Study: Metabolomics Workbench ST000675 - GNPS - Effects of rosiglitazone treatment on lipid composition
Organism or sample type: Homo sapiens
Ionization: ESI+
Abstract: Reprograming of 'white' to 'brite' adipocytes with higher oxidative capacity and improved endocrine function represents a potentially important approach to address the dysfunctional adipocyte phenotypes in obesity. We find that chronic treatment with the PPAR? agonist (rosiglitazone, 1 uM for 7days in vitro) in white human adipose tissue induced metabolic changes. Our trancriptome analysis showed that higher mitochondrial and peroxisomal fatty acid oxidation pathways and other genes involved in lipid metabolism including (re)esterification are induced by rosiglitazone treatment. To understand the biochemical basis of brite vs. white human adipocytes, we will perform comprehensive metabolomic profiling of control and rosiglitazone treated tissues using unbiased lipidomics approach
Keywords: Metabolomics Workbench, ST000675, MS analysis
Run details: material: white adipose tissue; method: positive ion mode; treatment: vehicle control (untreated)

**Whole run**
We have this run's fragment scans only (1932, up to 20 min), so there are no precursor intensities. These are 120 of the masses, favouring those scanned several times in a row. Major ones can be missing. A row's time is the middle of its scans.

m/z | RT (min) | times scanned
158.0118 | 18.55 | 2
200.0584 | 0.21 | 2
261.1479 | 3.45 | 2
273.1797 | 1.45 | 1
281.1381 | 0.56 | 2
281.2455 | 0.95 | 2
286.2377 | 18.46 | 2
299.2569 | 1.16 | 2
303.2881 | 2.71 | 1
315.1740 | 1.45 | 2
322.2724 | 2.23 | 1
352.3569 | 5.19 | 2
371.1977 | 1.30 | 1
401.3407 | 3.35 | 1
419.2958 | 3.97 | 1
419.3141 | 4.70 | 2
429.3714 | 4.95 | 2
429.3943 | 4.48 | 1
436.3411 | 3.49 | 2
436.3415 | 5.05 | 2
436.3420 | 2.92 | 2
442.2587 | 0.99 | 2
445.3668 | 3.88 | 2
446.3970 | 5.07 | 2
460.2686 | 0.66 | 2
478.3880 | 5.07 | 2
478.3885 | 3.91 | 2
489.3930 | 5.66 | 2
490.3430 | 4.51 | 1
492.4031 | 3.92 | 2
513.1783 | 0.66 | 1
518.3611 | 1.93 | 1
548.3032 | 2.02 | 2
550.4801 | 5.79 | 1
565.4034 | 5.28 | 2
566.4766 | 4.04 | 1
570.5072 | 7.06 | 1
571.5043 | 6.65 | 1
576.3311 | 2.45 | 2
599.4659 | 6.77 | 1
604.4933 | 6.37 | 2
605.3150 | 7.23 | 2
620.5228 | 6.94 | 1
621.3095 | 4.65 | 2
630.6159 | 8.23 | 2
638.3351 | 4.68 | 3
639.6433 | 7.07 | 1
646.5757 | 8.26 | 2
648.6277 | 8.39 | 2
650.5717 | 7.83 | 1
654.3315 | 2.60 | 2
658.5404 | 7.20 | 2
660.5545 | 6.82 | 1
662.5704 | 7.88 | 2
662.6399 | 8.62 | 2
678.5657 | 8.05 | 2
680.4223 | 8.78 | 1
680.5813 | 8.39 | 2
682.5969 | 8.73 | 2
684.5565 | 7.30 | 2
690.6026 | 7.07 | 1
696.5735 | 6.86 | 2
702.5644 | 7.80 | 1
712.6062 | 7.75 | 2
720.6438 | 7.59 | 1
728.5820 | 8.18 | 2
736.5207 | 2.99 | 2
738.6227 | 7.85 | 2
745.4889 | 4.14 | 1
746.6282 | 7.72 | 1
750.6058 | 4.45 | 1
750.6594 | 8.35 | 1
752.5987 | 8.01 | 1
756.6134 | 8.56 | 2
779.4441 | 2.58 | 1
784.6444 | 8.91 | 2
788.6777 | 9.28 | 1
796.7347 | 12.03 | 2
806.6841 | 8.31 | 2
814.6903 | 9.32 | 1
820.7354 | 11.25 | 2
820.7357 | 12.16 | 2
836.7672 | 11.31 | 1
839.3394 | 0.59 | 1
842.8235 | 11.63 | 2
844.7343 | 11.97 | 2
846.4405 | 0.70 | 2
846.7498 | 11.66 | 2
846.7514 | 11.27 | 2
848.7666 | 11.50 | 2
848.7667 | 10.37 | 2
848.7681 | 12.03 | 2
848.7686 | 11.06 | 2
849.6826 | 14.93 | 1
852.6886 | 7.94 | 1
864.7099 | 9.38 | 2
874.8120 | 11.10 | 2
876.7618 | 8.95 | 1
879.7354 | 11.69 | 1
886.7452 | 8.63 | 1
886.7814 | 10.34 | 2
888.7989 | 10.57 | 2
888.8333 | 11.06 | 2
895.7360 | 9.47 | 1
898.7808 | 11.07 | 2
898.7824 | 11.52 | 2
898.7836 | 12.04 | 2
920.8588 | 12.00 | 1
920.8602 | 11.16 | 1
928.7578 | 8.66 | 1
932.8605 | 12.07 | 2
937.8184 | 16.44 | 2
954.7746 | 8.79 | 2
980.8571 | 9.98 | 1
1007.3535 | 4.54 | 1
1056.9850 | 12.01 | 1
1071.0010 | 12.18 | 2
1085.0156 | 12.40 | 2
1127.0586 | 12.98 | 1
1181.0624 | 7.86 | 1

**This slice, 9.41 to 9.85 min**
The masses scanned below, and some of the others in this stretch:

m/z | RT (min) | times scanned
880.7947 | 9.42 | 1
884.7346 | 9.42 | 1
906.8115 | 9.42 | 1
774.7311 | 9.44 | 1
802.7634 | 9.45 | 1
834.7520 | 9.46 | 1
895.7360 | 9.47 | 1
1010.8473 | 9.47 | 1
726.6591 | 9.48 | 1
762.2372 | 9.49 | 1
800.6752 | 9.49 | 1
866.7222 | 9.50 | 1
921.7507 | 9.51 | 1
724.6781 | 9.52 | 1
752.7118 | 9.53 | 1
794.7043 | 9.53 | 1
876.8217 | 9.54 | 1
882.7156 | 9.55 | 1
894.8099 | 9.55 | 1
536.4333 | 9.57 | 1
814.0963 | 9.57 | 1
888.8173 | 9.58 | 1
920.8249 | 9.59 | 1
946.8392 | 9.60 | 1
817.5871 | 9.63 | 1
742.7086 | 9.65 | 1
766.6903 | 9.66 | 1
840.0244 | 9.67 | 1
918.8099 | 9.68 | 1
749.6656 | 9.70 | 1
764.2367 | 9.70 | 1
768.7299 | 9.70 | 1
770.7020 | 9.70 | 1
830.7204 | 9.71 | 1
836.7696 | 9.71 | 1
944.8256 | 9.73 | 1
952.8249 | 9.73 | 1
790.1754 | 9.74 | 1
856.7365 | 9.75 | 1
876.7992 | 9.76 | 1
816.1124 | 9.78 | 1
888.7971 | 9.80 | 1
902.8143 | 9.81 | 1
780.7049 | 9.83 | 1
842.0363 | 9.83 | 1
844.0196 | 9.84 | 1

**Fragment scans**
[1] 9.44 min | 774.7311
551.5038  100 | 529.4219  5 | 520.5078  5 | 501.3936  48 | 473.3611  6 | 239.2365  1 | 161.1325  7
Ion formula probably C50H96NO4+. This scan alone may not settle the call. Estimated probability 0.69.
Peak formulas, by exact mass: m/z 551.5038 C35H67O4+; m/z 520.5078 C34H66NO2+; m/z 161.1325 C12H17+

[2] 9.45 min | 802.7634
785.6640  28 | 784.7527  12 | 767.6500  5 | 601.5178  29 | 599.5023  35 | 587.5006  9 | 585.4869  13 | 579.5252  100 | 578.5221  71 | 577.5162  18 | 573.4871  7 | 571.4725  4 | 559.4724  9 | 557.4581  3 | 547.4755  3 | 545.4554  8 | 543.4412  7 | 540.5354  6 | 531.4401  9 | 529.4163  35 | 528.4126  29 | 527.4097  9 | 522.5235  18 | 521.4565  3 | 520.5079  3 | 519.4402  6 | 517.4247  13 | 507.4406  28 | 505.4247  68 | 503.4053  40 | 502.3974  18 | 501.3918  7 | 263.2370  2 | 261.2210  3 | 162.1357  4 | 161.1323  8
Mass differences fit H2O to 784.7527. Small ions: 161.1323 C12H17+.

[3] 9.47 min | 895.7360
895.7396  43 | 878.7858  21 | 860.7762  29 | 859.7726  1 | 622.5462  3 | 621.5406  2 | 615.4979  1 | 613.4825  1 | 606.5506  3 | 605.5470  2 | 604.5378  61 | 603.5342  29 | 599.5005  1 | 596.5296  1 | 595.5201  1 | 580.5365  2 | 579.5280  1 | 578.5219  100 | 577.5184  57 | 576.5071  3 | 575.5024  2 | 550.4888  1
Ion formula probably C55H100NaO7+.

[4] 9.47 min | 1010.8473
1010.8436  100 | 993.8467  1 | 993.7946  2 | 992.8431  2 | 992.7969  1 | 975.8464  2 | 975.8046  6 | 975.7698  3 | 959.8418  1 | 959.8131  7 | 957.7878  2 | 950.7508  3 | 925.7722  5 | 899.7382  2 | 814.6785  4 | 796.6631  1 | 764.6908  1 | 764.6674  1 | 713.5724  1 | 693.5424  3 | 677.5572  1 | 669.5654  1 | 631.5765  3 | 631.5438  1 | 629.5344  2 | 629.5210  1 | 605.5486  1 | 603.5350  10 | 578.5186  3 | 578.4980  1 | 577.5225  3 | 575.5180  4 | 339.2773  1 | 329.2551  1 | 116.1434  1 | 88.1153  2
Mass differences fit H2O to 992.8431. Small ions: 116.1434 C7H18N+.

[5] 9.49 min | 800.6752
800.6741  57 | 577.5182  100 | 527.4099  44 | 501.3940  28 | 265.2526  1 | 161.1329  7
Ion formula probably C50H90NO6+.
Peak formulas, by exact mass: m/z 800.6741 C50H90NO6+ precursor; m/z 577.5182 C37H69O4+; m/z 527.4099 C34H55O4+; m/z 501.3940 C32H53O4+; m/z 161.1329 C12H17+

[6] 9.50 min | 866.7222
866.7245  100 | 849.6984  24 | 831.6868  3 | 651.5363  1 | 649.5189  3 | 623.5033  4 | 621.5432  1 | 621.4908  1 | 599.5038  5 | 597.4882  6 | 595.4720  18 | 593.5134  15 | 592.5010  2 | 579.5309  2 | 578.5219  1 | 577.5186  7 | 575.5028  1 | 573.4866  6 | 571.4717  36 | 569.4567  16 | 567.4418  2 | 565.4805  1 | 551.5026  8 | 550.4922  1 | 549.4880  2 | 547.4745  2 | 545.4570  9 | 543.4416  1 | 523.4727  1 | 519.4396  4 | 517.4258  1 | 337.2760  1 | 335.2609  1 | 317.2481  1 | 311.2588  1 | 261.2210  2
Level 3: TG 52:7 | C55H92O6 | [M+NH4]+.
Peak formulas, by exact mass: m/z 866.7245 C55H96NO6+ precursor; m/z 849.6984 C55H93O6+; m/z 831.6868 C55H91O5+; m/z 649.5189 C43H69O4+; m/z 623.5033 C41H67O4+; m/z 599.5038 C39H67O4+; m/z 597.4882 C39H65O4+; m/z 595.4720 C39H63O4+; m/z 593.5134 C37H69O5+; m/z 579.5309 C37H71O4+; m/z 577.5186 C37H69O4+; m/z 575.5028 C37H67O4+; m/z 573.4866 C37H65O4+; m/z 571.4717 C37H63O4+; m/z 569.4567 C37H61O4+; m/z 567.4418 C37H59O4+; m/z 551.5026 C35H67O4+; m/z 549.4880 C35H65O4+; m/z 547.4745 C35H63O4+; m/z 545.4570 C35H61O4+; m/z 519.4396 C33H59O4+; m/z 261.2210 C18H29O+

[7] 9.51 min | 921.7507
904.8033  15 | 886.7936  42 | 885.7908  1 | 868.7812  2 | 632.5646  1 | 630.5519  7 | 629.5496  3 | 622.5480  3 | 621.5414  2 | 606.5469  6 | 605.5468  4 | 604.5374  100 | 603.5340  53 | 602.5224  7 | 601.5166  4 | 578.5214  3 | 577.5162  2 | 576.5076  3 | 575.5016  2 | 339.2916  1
Ion formula probably C57H102NaO7+.

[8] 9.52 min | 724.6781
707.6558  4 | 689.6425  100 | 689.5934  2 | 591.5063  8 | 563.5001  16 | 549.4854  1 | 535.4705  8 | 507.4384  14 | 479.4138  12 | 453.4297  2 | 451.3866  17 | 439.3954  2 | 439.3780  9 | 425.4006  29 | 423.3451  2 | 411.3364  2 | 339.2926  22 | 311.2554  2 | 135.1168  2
The ion is C45H90NO5+. Estimated probability 1.00.
Peak formulas, by exact mass: m/z 689.6425 C45H85O4+; m/z 439.3780 C27H51O4+; m/z 425.4006 C27H53O3+; m/z 339.2926 C24H37N+•

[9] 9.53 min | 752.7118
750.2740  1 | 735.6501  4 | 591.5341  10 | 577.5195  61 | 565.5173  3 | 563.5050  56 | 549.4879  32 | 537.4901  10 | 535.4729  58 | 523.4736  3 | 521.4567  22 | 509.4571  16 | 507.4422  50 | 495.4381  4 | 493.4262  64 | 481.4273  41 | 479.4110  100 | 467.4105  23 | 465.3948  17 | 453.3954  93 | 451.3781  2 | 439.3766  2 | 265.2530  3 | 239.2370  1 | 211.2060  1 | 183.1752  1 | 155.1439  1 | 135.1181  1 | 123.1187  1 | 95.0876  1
The ion is C47H94NO5+. Some main peaks are unassigned, so the spectrum may be mixed.

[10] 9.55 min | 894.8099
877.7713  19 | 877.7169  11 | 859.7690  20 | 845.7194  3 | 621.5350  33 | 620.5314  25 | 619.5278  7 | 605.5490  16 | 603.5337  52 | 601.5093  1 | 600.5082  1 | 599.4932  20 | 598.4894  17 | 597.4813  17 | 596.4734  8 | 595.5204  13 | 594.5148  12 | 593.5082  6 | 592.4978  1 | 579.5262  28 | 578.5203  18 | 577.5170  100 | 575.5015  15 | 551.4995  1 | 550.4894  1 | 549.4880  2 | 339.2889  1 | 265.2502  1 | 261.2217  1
Ion formula probably C55H108NO7+. Estimated probability 0.77. Likely class: Glycerolipids.
Peak formulas, by exact mass: m/z 859.7690 C55H103O6+; m/z 621.5350 C38H71NO5+•; m/z 605.5490 C39H73O4+; m/z 577.5170 C37H69O4+

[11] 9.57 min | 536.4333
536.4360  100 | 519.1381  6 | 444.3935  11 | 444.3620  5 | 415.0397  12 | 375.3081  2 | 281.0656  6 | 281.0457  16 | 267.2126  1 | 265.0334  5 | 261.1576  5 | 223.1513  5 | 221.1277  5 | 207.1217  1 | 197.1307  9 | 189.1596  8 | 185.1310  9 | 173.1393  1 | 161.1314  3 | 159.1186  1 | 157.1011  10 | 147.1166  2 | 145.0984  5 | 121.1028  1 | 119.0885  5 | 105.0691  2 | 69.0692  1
Small ions: 157.1011 C12H13+, 147.1166 C11H15+, 69.0692 C5H9+.

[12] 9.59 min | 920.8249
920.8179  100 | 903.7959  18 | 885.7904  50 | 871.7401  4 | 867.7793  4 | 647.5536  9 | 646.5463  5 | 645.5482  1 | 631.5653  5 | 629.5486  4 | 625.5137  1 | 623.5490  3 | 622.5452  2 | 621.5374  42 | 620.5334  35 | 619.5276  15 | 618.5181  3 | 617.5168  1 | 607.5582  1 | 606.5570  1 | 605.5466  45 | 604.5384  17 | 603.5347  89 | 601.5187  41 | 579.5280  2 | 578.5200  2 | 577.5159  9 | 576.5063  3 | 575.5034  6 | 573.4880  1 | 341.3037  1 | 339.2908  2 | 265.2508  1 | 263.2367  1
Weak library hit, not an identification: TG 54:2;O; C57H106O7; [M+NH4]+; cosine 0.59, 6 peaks. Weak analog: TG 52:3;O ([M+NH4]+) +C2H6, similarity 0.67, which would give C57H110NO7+. Mass differences fit H2O + NH3 to 885.7904.

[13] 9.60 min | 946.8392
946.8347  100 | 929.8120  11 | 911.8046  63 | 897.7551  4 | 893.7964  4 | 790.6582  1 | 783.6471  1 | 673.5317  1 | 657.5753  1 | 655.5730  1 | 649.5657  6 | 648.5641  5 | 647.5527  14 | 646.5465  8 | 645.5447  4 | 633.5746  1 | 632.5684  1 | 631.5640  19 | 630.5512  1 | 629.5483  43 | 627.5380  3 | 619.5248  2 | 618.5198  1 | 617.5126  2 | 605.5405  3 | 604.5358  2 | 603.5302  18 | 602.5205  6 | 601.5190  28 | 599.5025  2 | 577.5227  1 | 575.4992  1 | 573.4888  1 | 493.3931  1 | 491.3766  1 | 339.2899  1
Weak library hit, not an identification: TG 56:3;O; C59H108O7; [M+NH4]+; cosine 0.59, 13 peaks. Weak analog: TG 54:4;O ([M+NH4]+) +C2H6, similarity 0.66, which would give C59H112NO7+. Mass differences fit NH3 to 929.8120, H2O + NH3 to 911.8046.

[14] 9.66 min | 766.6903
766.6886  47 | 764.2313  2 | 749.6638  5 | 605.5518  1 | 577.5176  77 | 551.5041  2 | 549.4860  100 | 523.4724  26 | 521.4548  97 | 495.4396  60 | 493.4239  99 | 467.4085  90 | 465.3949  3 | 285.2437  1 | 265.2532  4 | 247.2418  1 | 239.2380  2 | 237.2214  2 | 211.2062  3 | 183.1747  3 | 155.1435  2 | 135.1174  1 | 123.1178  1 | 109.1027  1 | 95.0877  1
Level 3: TG 44:1 | C47H88O6 | [M+NH4]+. Sum composition; the individual chains are not resolved.
Peak formulas, by exact mass: m/z 766.6886 C47H92NO6+ precursor; m/z 749.6638 C47H89O6+; m/z 577.5176 C37H69O4+; m/z 549.4860 C35H65O4+; m/z 523.4724 C33H63O4+; m/z 521.4548 C33H61O4+; m/z 495.4396 C31H59O4+; m/z 493.4239 C31H57O4+; m/z 467.4085 C29H55O4+; m/z 265.2532 C18H33O+

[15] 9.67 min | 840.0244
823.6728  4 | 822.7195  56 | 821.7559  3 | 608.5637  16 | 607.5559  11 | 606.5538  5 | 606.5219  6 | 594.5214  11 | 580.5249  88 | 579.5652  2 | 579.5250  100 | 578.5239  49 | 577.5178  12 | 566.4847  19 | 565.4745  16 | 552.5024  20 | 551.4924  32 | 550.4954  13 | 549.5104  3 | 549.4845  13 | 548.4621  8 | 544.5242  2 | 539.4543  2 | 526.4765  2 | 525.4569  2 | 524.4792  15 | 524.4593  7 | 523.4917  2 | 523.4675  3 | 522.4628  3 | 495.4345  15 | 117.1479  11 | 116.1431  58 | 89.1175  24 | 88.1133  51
Small ions: 116.1431 C7H18N+, 88.1133 C5H14N+.

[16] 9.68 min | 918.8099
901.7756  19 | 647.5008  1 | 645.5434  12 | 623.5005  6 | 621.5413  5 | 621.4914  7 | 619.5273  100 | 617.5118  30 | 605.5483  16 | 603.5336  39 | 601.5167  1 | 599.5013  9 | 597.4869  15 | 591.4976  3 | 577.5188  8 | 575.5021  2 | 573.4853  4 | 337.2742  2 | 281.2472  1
Ion formula probably C57H108NO7+.
Peak formulas, by exact mass: m/z 645.5434 C41H73O5+; m/z 621.5413 C39H73O5+; m/z 619.5273 C39H71O5+; m/z 617.5118 C39H69O5+; m/z 605.5483 C39H73O4+; m/z 603.5336 C39H71O4+; m/z 577.5188 C37H69O4+

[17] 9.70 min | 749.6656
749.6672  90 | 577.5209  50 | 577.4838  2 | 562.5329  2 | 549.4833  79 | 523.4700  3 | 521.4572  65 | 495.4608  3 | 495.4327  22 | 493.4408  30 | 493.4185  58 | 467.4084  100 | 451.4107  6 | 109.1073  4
Comes out with scan 14, and together they fit one molecule, C47H88O6, as [M+NH4]+ there and [M+H]+ here. That would make the ion C47H89O6+.
Peak formulas, by exact mass: m/z 749.6672 C47H89O6+ precursor; m/z 577.5209 C37H69O4+; m/z 521.4572 C33H61O4+; m/z 467.4084 C29H55O4+

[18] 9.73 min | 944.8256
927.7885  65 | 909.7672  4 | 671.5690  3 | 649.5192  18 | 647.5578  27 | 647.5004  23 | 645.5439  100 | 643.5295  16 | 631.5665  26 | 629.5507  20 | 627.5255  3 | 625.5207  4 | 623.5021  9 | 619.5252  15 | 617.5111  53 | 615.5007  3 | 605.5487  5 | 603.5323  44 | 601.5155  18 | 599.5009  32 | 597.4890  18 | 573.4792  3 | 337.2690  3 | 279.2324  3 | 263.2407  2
Likely formula C59H106O7 ([M+NH4]+, ion C59H110NO7+). Estimated probability 0.93. Likely class: Glycerolipids.
Peak formulas, by exact mass: m/z 647.5578 C41H75O5+; m/z 645.5439 C41H73O5+; m/z 643.5295 C41H71O5+; m/z 631.5665 C41H75O4+; m/z 629.5507 C41H73O4+; m/z 619.5252 C39H71O5+; m/z 617.5111 C39H69O5+; m/z 605.5487 C39H73O4+; m/z 603.5323 C39H71O4+; m/z 601.5155 C39H69O4+; m/z 599.5009 C39H67O4+

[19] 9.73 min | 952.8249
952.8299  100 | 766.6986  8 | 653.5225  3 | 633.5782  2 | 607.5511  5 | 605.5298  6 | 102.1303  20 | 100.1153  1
Ion formula probably C61H110NO6+. This scan alone may not settle the call.

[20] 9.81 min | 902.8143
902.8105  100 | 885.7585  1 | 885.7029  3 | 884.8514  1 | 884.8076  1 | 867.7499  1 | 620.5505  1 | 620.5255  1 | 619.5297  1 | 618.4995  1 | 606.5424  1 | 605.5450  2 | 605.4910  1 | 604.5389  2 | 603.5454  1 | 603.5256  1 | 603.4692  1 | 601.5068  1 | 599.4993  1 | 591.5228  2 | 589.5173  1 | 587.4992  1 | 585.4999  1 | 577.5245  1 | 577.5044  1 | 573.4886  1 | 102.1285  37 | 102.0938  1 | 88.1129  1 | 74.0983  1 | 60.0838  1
The ion is C57H108NO6+. Estimated probability 0.94.

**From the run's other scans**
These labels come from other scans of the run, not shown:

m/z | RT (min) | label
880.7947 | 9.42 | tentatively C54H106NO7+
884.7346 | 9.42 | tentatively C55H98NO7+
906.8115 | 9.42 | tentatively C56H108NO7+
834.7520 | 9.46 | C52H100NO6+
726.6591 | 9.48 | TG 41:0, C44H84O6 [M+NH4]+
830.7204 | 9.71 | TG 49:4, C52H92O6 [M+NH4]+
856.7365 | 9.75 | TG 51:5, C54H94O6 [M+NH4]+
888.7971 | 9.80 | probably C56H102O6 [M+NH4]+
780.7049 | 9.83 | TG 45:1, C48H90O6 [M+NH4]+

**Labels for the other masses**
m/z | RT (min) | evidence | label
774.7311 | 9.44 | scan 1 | tentatively C50H96NO4+
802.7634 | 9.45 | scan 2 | not assigned
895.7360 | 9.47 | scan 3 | tentatively C55H100NaO7+
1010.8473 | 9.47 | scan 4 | not assigned
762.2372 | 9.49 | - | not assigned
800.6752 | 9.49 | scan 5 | tentatively C50H90NO6+
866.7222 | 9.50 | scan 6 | TG 52:7, C55H92O6 [M+NH4]+
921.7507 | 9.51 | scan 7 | tentatively C57H102NaO7+
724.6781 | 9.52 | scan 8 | C45H90NO5+
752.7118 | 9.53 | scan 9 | probably C47H94NO5+ (the spectrum may be mixed)
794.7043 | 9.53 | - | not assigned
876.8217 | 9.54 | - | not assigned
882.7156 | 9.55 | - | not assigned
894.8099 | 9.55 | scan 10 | tentatively C55H108NO7+
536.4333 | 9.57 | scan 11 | not assigned
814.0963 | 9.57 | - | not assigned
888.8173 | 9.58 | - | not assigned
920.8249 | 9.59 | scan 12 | not assigned
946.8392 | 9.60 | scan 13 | not assigned
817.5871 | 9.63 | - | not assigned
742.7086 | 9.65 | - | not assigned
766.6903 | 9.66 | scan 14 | TG 44:1, C47H88O6 [M+NH4]+
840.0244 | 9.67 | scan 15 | not assigned
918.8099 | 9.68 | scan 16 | tentatively C57H108NO7+
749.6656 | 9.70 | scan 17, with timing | probably [M+H]+ of the molecule that gives 766.6903 (TG 44:1)
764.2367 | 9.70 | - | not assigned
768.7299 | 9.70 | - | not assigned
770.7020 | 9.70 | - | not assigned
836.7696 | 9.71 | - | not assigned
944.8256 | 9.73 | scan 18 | probably C59H106O7 [M+NH4]+
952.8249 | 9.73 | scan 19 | tentatively C61H110NO6+
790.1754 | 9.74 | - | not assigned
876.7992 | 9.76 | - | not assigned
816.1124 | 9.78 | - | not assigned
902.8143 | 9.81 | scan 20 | C57H108NO6+
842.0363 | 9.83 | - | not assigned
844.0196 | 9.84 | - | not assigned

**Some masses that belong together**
- At 9.66 min, 2 masses probably come from one molecule, TG 44:1 (C47H88O6): 766.6903 [M+NH4]+ and 749.6656 [M+H]+.